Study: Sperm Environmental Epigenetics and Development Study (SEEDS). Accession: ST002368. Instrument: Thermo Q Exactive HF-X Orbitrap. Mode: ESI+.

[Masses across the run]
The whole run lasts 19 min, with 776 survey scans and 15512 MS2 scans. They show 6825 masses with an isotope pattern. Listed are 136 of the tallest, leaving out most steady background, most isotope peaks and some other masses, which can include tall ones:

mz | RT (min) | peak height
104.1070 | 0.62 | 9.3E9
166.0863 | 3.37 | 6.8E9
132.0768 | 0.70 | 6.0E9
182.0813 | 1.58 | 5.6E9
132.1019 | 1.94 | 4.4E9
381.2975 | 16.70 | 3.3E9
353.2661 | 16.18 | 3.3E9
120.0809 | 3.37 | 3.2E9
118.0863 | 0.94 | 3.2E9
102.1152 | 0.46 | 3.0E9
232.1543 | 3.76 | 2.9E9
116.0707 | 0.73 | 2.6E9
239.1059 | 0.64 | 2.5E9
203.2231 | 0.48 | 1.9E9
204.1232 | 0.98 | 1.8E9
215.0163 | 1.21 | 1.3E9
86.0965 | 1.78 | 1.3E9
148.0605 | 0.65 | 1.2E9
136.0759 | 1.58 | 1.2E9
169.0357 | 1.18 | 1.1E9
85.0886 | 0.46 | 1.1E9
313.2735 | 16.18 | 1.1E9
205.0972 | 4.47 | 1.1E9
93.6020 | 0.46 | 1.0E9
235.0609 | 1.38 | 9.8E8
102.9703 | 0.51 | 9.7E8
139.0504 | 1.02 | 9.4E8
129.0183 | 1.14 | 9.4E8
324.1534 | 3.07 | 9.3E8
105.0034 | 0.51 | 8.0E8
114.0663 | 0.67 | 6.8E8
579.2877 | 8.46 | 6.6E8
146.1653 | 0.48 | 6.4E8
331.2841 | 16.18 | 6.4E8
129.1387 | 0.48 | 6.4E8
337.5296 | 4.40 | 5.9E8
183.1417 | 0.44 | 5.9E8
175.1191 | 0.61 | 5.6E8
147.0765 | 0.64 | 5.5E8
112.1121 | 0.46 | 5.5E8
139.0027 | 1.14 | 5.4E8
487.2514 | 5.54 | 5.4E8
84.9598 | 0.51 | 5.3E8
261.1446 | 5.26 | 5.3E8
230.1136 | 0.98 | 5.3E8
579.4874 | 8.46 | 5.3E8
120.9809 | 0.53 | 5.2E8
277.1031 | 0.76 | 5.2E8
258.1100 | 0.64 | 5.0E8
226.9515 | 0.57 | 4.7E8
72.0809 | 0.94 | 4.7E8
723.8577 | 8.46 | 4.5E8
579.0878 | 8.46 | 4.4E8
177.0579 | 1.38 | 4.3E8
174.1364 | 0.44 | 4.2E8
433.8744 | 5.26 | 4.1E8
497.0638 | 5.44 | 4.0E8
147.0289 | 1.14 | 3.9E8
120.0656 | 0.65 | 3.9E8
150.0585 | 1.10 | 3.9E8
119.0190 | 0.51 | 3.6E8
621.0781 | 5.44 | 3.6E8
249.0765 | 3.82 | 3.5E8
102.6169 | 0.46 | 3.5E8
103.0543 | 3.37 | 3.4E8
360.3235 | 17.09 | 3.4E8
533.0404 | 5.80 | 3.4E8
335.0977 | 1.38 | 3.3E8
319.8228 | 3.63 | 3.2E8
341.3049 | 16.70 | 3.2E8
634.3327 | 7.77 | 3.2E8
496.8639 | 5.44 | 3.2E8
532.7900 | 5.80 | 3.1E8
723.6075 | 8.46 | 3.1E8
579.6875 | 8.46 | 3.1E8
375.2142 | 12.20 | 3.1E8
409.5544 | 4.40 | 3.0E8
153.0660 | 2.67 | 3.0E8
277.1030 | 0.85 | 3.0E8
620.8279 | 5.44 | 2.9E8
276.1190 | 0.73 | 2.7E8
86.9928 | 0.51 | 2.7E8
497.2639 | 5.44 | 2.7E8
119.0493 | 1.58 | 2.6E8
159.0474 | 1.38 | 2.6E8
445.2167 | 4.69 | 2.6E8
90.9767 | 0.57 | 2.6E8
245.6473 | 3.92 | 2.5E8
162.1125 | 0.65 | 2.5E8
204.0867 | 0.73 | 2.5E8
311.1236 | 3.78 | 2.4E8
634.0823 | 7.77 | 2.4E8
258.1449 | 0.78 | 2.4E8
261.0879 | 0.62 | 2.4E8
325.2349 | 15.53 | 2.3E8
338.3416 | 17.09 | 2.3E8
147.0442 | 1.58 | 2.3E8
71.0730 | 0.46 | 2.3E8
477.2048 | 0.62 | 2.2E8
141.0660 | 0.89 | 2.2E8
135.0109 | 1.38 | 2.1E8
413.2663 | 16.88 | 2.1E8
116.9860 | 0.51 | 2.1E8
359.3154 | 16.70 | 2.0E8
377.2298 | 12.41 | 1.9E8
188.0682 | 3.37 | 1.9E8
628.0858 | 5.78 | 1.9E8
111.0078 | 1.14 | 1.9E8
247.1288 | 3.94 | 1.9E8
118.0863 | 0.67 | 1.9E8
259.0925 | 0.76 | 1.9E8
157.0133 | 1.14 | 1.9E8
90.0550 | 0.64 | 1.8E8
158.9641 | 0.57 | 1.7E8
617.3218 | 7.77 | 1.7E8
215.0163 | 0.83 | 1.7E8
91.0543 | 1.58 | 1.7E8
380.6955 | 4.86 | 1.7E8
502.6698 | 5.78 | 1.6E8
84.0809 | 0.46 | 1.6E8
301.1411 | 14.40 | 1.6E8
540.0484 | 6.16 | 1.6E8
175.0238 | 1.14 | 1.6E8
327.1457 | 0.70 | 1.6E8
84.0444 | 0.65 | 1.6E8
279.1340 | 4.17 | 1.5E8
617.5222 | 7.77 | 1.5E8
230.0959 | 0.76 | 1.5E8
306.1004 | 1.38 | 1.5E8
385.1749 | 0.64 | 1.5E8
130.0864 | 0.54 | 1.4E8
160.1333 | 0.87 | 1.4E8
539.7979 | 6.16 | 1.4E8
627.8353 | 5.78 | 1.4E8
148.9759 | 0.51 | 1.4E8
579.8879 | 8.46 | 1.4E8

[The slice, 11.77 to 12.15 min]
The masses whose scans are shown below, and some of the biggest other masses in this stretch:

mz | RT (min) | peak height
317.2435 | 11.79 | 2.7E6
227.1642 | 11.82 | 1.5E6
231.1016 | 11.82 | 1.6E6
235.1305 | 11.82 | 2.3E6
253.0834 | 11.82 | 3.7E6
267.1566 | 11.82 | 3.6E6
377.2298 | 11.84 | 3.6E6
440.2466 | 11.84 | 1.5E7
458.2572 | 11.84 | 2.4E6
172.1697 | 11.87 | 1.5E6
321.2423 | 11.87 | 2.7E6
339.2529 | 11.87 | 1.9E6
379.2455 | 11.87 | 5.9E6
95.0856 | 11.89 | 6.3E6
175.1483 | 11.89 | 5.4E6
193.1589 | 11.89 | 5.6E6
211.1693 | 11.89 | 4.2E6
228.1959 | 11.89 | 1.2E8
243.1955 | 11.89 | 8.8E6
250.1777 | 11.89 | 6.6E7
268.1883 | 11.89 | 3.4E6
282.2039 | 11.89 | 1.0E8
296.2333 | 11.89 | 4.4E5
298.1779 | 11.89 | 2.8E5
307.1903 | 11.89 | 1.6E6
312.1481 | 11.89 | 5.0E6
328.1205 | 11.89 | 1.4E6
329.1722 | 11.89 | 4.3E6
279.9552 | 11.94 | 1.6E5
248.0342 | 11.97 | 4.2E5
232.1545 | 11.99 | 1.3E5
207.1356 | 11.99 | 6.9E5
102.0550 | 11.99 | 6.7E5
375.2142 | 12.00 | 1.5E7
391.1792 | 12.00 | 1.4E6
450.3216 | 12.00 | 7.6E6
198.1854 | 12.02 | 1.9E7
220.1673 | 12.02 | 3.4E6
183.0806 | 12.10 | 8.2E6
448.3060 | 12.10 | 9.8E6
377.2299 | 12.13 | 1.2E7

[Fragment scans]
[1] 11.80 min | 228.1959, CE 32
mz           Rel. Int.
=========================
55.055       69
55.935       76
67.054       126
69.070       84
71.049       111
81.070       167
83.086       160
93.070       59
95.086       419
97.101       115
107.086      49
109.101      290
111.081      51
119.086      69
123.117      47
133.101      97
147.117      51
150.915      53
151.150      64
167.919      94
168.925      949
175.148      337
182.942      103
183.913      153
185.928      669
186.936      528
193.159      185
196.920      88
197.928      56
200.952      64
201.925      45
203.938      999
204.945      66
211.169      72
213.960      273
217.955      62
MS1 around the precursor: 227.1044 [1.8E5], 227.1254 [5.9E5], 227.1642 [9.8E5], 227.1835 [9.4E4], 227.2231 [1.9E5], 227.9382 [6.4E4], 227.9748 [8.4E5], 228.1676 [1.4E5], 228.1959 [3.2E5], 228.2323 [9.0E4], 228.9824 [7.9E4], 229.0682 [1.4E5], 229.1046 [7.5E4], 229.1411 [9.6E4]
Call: Ion formula C13H26NO2+; adduct and structure open. Much of the strong signal is not assigned to this ion. The spectrum may be mixed.

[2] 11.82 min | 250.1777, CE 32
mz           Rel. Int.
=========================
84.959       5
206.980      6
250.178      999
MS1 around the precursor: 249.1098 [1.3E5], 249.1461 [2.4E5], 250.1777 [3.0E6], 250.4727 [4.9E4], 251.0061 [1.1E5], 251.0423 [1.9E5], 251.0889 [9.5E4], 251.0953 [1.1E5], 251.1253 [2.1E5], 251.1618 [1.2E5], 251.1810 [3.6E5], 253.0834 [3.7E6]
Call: Ion formula C13H25NNaO2+; adduct and structure open. Another ion of the same compound would help confirm this.

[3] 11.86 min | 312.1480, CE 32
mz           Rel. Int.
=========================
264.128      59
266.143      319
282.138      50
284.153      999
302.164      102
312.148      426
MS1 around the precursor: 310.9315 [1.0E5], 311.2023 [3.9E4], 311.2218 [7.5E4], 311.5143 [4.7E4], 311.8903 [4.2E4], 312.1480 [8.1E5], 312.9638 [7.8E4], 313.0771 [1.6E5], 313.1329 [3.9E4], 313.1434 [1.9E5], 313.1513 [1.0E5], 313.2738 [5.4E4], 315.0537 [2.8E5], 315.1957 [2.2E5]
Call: Probably not a sample metabolite as such: calcium adduct ion, CaC14H26NO4+. Confidence 0.62.

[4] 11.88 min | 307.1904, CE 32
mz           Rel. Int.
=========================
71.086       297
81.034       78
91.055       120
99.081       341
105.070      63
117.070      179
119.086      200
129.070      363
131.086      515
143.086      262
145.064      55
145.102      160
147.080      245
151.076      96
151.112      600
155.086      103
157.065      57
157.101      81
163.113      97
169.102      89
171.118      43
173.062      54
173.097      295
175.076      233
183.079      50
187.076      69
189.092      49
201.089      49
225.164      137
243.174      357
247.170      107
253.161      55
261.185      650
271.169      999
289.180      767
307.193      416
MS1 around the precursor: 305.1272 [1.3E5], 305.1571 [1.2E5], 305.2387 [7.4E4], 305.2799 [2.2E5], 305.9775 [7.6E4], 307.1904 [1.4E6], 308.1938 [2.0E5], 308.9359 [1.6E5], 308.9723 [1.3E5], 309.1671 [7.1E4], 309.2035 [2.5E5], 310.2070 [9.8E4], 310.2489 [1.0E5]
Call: Ion formula C18H27O4+; adduct and structure open. Confidence 1.00.
Assigned peaks: 307.193: precursor; 289.180: C18H25O3+ (loss of H2O); 271.169: C18H23O2+ (loss of 2 H2O); 261.185: C17H25O2+ (loss of CH2O2); 247.170: C16H23O2+ (loss of C2H4O2); 243.174: C17H23O+ (loss of CH2O2 + H2O); 225.164: C17H21+; 175.076: C11H11O2+ (loss of C7H16O2); 173.097: C12H13O+ (loss of C6H14O3); 171.118: C13H15+ (loss of C5H12O4); 163.113: C11H15O+ (loss of C7H12O3); 157.101: C12H13+ (loss of C6H14O4); 157.065: C11H9O+; 155.086: C12H11+; 151.112: C10H15O+ (loss of C8H12O3); 151.076: C9H11O2+ (loss of C9H16O2); 147.080: C10H11O+ (loss of C8H16O3); 145.102: C11H13+ (loss of C7H14O4); 145.064: C10H9O+ (loss of C8H18O3); 143.086: C11H11+ (loss of C7H16O4); 131.086: C10H11+ (loss of C8H16O4); 129.070: C10H9+ (loss of C8H18O4); 119.086: C9H11+ (loss of C9H16O4); 117.070: C9H9+ (loss of C9H18O4); 105.070: C8H9+; 99.081: C6H11O+; 91.055: C7H7+; 81.034: C5H5O+; 71.086: C5H11+
Chance of each structure for C18H28O5 [M+H-H2O]+: CCCCCC(=O)CCC1C(=O)CC(O)C1CC=CCC(=O)O 0.14; other 0.86

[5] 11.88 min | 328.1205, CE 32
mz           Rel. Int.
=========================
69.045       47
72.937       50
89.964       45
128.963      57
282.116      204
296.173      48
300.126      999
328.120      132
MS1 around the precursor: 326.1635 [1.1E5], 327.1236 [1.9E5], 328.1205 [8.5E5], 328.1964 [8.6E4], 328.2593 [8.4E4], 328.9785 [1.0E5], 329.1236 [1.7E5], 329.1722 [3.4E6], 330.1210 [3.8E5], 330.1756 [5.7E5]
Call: Precursor loses CO to 300.126, CH2O2 to 282.116. Formula candidates: C15H22NO5S+, score 0.08.

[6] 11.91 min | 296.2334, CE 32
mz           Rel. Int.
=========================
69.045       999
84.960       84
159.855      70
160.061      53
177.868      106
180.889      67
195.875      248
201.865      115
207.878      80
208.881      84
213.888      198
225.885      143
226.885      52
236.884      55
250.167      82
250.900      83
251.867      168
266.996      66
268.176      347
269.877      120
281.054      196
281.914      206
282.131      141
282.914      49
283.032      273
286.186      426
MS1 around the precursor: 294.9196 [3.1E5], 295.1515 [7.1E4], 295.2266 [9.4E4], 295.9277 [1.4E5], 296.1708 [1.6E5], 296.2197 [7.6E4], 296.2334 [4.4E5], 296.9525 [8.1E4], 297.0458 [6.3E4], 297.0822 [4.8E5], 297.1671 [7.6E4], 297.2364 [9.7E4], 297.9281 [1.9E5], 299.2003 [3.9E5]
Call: Low-mass fragments fit 69.045 C3H5N2+. The spectrum may be mixed.

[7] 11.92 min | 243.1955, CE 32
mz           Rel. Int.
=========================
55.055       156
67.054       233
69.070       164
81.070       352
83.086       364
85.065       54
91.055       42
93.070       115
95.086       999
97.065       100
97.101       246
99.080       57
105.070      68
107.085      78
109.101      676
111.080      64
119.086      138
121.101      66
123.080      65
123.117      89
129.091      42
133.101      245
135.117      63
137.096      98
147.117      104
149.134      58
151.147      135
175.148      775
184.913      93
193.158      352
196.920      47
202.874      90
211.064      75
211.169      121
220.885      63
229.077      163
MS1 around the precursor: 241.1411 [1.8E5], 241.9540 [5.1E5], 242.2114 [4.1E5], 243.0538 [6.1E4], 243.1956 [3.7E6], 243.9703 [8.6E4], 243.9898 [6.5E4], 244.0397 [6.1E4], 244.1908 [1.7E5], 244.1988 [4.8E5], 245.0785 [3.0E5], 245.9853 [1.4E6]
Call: Ion formula C14H27O3+; adduct and structure open. Confidence 0.99.
Assigned peaks: 211.169: C13H23O2+ (loss of CH4O); 193.158: C13H21O+; 175.148: C13H19+; 147.117: C11H15+; 133.101: C10H13+; 129.091: C7H13O2+ (loss of C7H14O); 123.117: C9H15+ (loss of C5H12O3); 123.080: C8H11O+; 121.101: C9H13+; 119.086: C9H11+; 111.080: C7H11O+ (loss of C7H16O2); 109.101: C8H13+ (loss of C6H14O3); 107.085: C8H11+; 105.070: C8H9+; 99.080: C6H11O+ (loss of C8H16O2); 97.101: C7H13+ (loss of C7H14O3); 97.065: C6H9O+ (loss of C8H18O2); 95.086: C7H11+ (loss of C7H16O3); 93.070: C7H9+; 91.055: C7H7+; 85.065: C5H9O+ (loss of C9H18O2); 83.086: C6H11+ (loss of C8H16O3); 81.070: C6H9+ (loss of C8H18O3); 69.070: C5H9+ (loss of C9H18O3); 67.054: C5H7+ (loss of C9H20O3); 55.055: C4H7+ (loss of C10H20O3)

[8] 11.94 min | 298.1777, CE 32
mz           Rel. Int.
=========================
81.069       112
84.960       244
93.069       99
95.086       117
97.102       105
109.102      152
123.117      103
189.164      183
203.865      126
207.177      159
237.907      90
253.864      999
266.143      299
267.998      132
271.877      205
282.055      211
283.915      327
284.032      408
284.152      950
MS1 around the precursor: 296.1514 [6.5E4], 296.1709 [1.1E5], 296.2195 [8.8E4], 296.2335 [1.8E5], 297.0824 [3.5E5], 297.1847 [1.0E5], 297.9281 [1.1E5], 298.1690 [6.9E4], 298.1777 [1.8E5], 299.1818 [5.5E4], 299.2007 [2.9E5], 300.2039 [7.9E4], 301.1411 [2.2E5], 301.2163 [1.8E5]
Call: Low-mass fragments fit 123.117 C9H15+, 109.102 C8H13+, 95.086 C7H11+, 93.069 C7H9+, 81.069 C6H9+.

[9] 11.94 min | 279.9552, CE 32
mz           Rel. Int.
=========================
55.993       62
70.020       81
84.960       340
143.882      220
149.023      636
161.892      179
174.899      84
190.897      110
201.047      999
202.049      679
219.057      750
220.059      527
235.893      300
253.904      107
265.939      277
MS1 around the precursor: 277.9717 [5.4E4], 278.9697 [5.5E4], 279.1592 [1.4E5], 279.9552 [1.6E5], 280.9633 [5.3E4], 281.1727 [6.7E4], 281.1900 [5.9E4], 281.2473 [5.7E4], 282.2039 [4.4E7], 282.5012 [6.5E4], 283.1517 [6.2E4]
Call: Reads as inorganic or metal-containing ion. This scan alone may not settle the call. Confidence 0.78.

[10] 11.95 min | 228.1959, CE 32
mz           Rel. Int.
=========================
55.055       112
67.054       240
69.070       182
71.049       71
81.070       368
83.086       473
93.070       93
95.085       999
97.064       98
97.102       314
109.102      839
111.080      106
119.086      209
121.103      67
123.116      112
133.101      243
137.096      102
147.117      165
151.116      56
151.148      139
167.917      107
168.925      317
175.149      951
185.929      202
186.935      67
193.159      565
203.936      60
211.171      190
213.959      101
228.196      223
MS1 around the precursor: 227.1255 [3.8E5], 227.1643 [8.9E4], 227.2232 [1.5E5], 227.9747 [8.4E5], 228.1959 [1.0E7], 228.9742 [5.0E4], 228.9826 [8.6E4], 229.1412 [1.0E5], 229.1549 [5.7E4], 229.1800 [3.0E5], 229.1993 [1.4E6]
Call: Ion formula C13H26NO2+; adduct and structure open. Confidence 1.00. Likely class: Fatty Acyls.
Assigned peaks: 228.196: precursor; 193.159: C13H21O+ (loss of H2O + NH3); 175.149: C13H19+ (loss of 2 H2O + NH3); 151.148: C11H19+ (loss of C2H7NO2); 147.117: C11H15+; 133.101: C10H13+; 123.116: C9H15+ (loss of C4H11NO2); 119.086: C9H11+; 111.080: C7H11O+ (loss of C6H15NO); 109.102: C8H13+ (loss of C5H13NO2); 97.102: C7H13+ (loss of C6H13NO2); 95.085: C7H11+ (loss of C6H15NO2); 93.070: C7H9+; 83.086: C6H11+ (loss of C7H15NO2); 81.070: C6H9+ (loss of C7H17NO2); 71.049: C4H7O+ (loss of C9H19NO); 69.070: C5H9+ (loss of C8H17NO2); 67.054: C5H7+ (loss of C8H19NO2); 55.055: C4H7+ (loss of C9H19NO2)

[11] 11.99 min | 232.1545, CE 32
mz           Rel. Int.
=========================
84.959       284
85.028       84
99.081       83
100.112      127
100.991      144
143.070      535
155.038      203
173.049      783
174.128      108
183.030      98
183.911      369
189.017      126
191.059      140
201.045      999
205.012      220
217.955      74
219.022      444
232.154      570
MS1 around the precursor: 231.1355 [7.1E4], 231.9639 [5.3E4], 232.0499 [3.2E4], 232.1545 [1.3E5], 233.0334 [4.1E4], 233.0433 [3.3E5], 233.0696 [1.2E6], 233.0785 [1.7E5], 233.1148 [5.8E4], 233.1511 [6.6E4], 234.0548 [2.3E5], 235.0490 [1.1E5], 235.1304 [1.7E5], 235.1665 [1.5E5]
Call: Precursor loses C5H8O4 to 100.112. Low-mass fragments fit 143.070 C7H11O3+, 100.112 C6H14N+, 99.081 C6H11O+, 85.028 C4H5O2+.

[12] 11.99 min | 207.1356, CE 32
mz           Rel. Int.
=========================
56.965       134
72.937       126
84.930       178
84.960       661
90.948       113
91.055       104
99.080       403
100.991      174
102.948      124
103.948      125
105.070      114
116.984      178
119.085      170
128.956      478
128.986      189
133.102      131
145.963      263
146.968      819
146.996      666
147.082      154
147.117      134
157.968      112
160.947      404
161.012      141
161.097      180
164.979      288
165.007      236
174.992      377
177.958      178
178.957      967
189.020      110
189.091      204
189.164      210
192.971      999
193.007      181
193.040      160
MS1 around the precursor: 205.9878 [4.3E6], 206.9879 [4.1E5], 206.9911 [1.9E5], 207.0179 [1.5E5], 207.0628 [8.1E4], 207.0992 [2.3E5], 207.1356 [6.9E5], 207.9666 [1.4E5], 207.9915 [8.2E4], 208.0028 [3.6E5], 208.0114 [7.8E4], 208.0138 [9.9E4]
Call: Low-mass fragments fit 133.102 C10H13+, 99.080 C6H11O+. The spectrum may be mixed.

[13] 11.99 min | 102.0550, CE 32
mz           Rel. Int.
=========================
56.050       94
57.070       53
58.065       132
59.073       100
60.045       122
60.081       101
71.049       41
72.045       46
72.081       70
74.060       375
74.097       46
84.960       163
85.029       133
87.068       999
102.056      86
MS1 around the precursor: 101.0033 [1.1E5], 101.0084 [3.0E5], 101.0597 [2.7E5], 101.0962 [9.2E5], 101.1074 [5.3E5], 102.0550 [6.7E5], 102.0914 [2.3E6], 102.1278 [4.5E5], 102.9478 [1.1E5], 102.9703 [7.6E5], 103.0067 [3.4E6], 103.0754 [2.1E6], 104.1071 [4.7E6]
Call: C4H8NO2+; most likely C4H7NO2 as [M+H]+. No structure assigned. The spectrum may be mixed.

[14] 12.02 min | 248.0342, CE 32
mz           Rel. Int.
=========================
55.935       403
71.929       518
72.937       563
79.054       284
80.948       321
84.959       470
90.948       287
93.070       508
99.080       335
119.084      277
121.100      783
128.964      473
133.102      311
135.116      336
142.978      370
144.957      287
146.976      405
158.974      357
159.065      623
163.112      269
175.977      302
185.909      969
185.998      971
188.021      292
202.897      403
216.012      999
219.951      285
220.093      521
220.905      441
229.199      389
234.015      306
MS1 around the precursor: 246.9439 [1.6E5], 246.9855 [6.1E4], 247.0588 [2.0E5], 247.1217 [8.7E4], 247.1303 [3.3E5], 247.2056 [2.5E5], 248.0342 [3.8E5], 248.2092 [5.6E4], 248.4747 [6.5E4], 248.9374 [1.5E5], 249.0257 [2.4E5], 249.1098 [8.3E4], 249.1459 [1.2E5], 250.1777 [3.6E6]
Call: Reads as inorganic or metal-containing ion. Confidence 0.80.

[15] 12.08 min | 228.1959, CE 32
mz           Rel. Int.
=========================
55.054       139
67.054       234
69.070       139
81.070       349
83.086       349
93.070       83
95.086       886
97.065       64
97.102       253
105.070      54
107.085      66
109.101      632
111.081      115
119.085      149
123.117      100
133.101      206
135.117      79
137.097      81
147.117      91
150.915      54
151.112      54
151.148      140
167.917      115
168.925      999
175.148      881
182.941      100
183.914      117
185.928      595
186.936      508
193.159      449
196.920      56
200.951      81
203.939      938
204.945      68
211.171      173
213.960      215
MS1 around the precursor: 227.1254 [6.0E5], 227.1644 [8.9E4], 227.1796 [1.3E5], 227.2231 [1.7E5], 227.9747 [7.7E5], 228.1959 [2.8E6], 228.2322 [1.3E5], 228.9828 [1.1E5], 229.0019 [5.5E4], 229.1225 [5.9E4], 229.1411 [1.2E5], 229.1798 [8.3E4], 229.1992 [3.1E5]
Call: Ion formula C13H26NO2+; adduct and structure open. Confidence 0.99.
Assigned peaks: 193.159: C13H21O+ (loss of H2O + NH3); 175.148: C13H19+ (loss of 2 H2O + NH3); 151.148: C11H19+ (loss of C2H7NO2); 151.112: C10H15O+; 147.117: C11H15+; 135.117: C10H15+; 133.101: C10H13+; 123.117: C9H15+ (loss of C4H11NO2); 119.085: C9H11+; 111.081: C7H11O+ (loss of C6H15NO); 109.101: C8H13+ (loss of C5H13NO2); 107.085: C8H11+; 105.070: C8H9+; 97.102: C7H13+ (loss of C6H13NO2); 97.065: C6H9O+ (loss of C7H17NO); 95.086: C7H11+ (loss of C6H15NO2); 93.070: C7H9+; 83.086: C6H11+ (loss of C7H15NO2); 81.070: C6H9+ (loss of C7H17NO2); 69.070: C5H9+ (loss of C8H17NO2); 67.054: C5H7+ (loss of C8H19NO2); 55.054: C4H7+ (loss of C9H19NO2)

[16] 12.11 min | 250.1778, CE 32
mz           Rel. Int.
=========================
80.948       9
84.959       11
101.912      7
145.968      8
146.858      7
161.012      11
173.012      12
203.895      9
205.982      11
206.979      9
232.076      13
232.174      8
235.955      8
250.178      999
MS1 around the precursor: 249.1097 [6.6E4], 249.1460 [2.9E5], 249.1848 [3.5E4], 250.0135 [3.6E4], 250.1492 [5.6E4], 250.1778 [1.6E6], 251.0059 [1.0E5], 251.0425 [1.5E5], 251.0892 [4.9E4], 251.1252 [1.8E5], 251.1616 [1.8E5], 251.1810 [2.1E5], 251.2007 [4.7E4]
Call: Ion formula C13H25NNaO2+; adduct and structure open. Another ion of the same compound would help confirm this.

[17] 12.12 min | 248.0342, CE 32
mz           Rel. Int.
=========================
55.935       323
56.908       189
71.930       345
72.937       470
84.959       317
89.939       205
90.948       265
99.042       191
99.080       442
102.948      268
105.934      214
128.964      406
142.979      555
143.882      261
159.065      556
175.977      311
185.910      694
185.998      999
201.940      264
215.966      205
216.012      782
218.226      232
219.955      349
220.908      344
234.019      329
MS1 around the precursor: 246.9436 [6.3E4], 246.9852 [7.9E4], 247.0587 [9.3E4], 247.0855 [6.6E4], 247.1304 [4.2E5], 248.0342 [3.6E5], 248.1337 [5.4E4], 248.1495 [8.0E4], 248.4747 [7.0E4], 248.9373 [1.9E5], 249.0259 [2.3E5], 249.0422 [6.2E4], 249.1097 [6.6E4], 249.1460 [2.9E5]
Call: Reads as inorganic or metal-containing ion. Confidence 0.80.

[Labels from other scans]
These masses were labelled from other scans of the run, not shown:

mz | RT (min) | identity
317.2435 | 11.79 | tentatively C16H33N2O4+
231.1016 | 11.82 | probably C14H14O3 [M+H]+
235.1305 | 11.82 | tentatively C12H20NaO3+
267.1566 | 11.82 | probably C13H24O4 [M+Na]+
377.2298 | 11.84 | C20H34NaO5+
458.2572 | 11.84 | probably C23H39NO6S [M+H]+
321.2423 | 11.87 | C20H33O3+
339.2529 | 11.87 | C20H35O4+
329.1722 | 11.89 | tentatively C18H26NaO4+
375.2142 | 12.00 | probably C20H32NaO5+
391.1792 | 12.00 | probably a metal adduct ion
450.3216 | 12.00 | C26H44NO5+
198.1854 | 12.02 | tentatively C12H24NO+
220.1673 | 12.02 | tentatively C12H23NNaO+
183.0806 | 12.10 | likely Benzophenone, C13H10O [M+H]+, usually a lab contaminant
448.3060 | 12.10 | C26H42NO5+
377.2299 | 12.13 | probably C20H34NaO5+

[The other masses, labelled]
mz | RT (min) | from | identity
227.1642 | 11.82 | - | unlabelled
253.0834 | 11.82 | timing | probably [M+Na]+ of the molecule that gives 231.1016 (C14H14O3)
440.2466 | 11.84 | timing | probably [M+H-H2O]+ of the molecule that gives 458.2572 (C23H39NO6S)
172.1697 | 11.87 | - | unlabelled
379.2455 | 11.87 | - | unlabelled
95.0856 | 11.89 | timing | probably an in-source fragment of the molecule that gives 243.1955 (C14H27O3+)
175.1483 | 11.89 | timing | probably [M+H-2H2O]+ of the molecule that gives 228.1959 (C13H22O2)
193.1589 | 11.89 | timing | probably [M+H-H2O]+ of the molecule that gives 228.1959 (C13H22O2)
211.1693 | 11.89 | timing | probably [M+H]+ of the molecule that gives 228.1959 (C13H22O2)
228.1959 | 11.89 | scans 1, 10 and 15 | probably C13H26NO2+ (the spectrum may be mixed), which with 211.1693, 193.1589 and 175.1483 fits [M+NH4]+ of C13H22O2
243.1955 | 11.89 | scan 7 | C14H27O3+
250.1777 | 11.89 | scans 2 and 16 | probably C13H25NNaO2+
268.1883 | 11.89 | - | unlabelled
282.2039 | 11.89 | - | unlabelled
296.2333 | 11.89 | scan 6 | unlabelled
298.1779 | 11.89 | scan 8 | unlabelled
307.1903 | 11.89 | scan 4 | C18H27O4+
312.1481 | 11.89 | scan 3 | probably a calcium adduct ion
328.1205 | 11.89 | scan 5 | unlabelled
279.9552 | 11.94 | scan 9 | probably an inorganic or metal-containing ion
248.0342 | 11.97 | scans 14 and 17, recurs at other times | probably an inorganic or metal-containing ion (perhaps background, or a peak's tail)
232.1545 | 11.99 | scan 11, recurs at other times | unlabelled (perhaps background, or a peak's tail)
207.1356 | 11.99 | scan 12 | unlabelled
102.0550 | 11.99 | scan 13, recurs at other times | probably C4H7NO2 [M+H]+ (the spectrum may be mixed) (perhaps background, or a peak's tail)

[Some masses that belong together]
- At 11.82 min, 2 masses probably come from one molecule, C14H14O3: 231.1016 [M+H]+ and 253.0834 [M+Na]+.
- At 11.84 min, 2 masses probably come from one molecule, C23H39NO6S: 458.2572 [M+H]+ and 440.2466 [M+H-H2O]+.
- At 11.89 min, 4 masses probably come from one molecule, C13H22O2: 228.1959 [M+NH4]+, 211.1693 [M+H]+, 193.1589 [M+H-H2O]+ and 175.1483 [M+H-2H2O]+.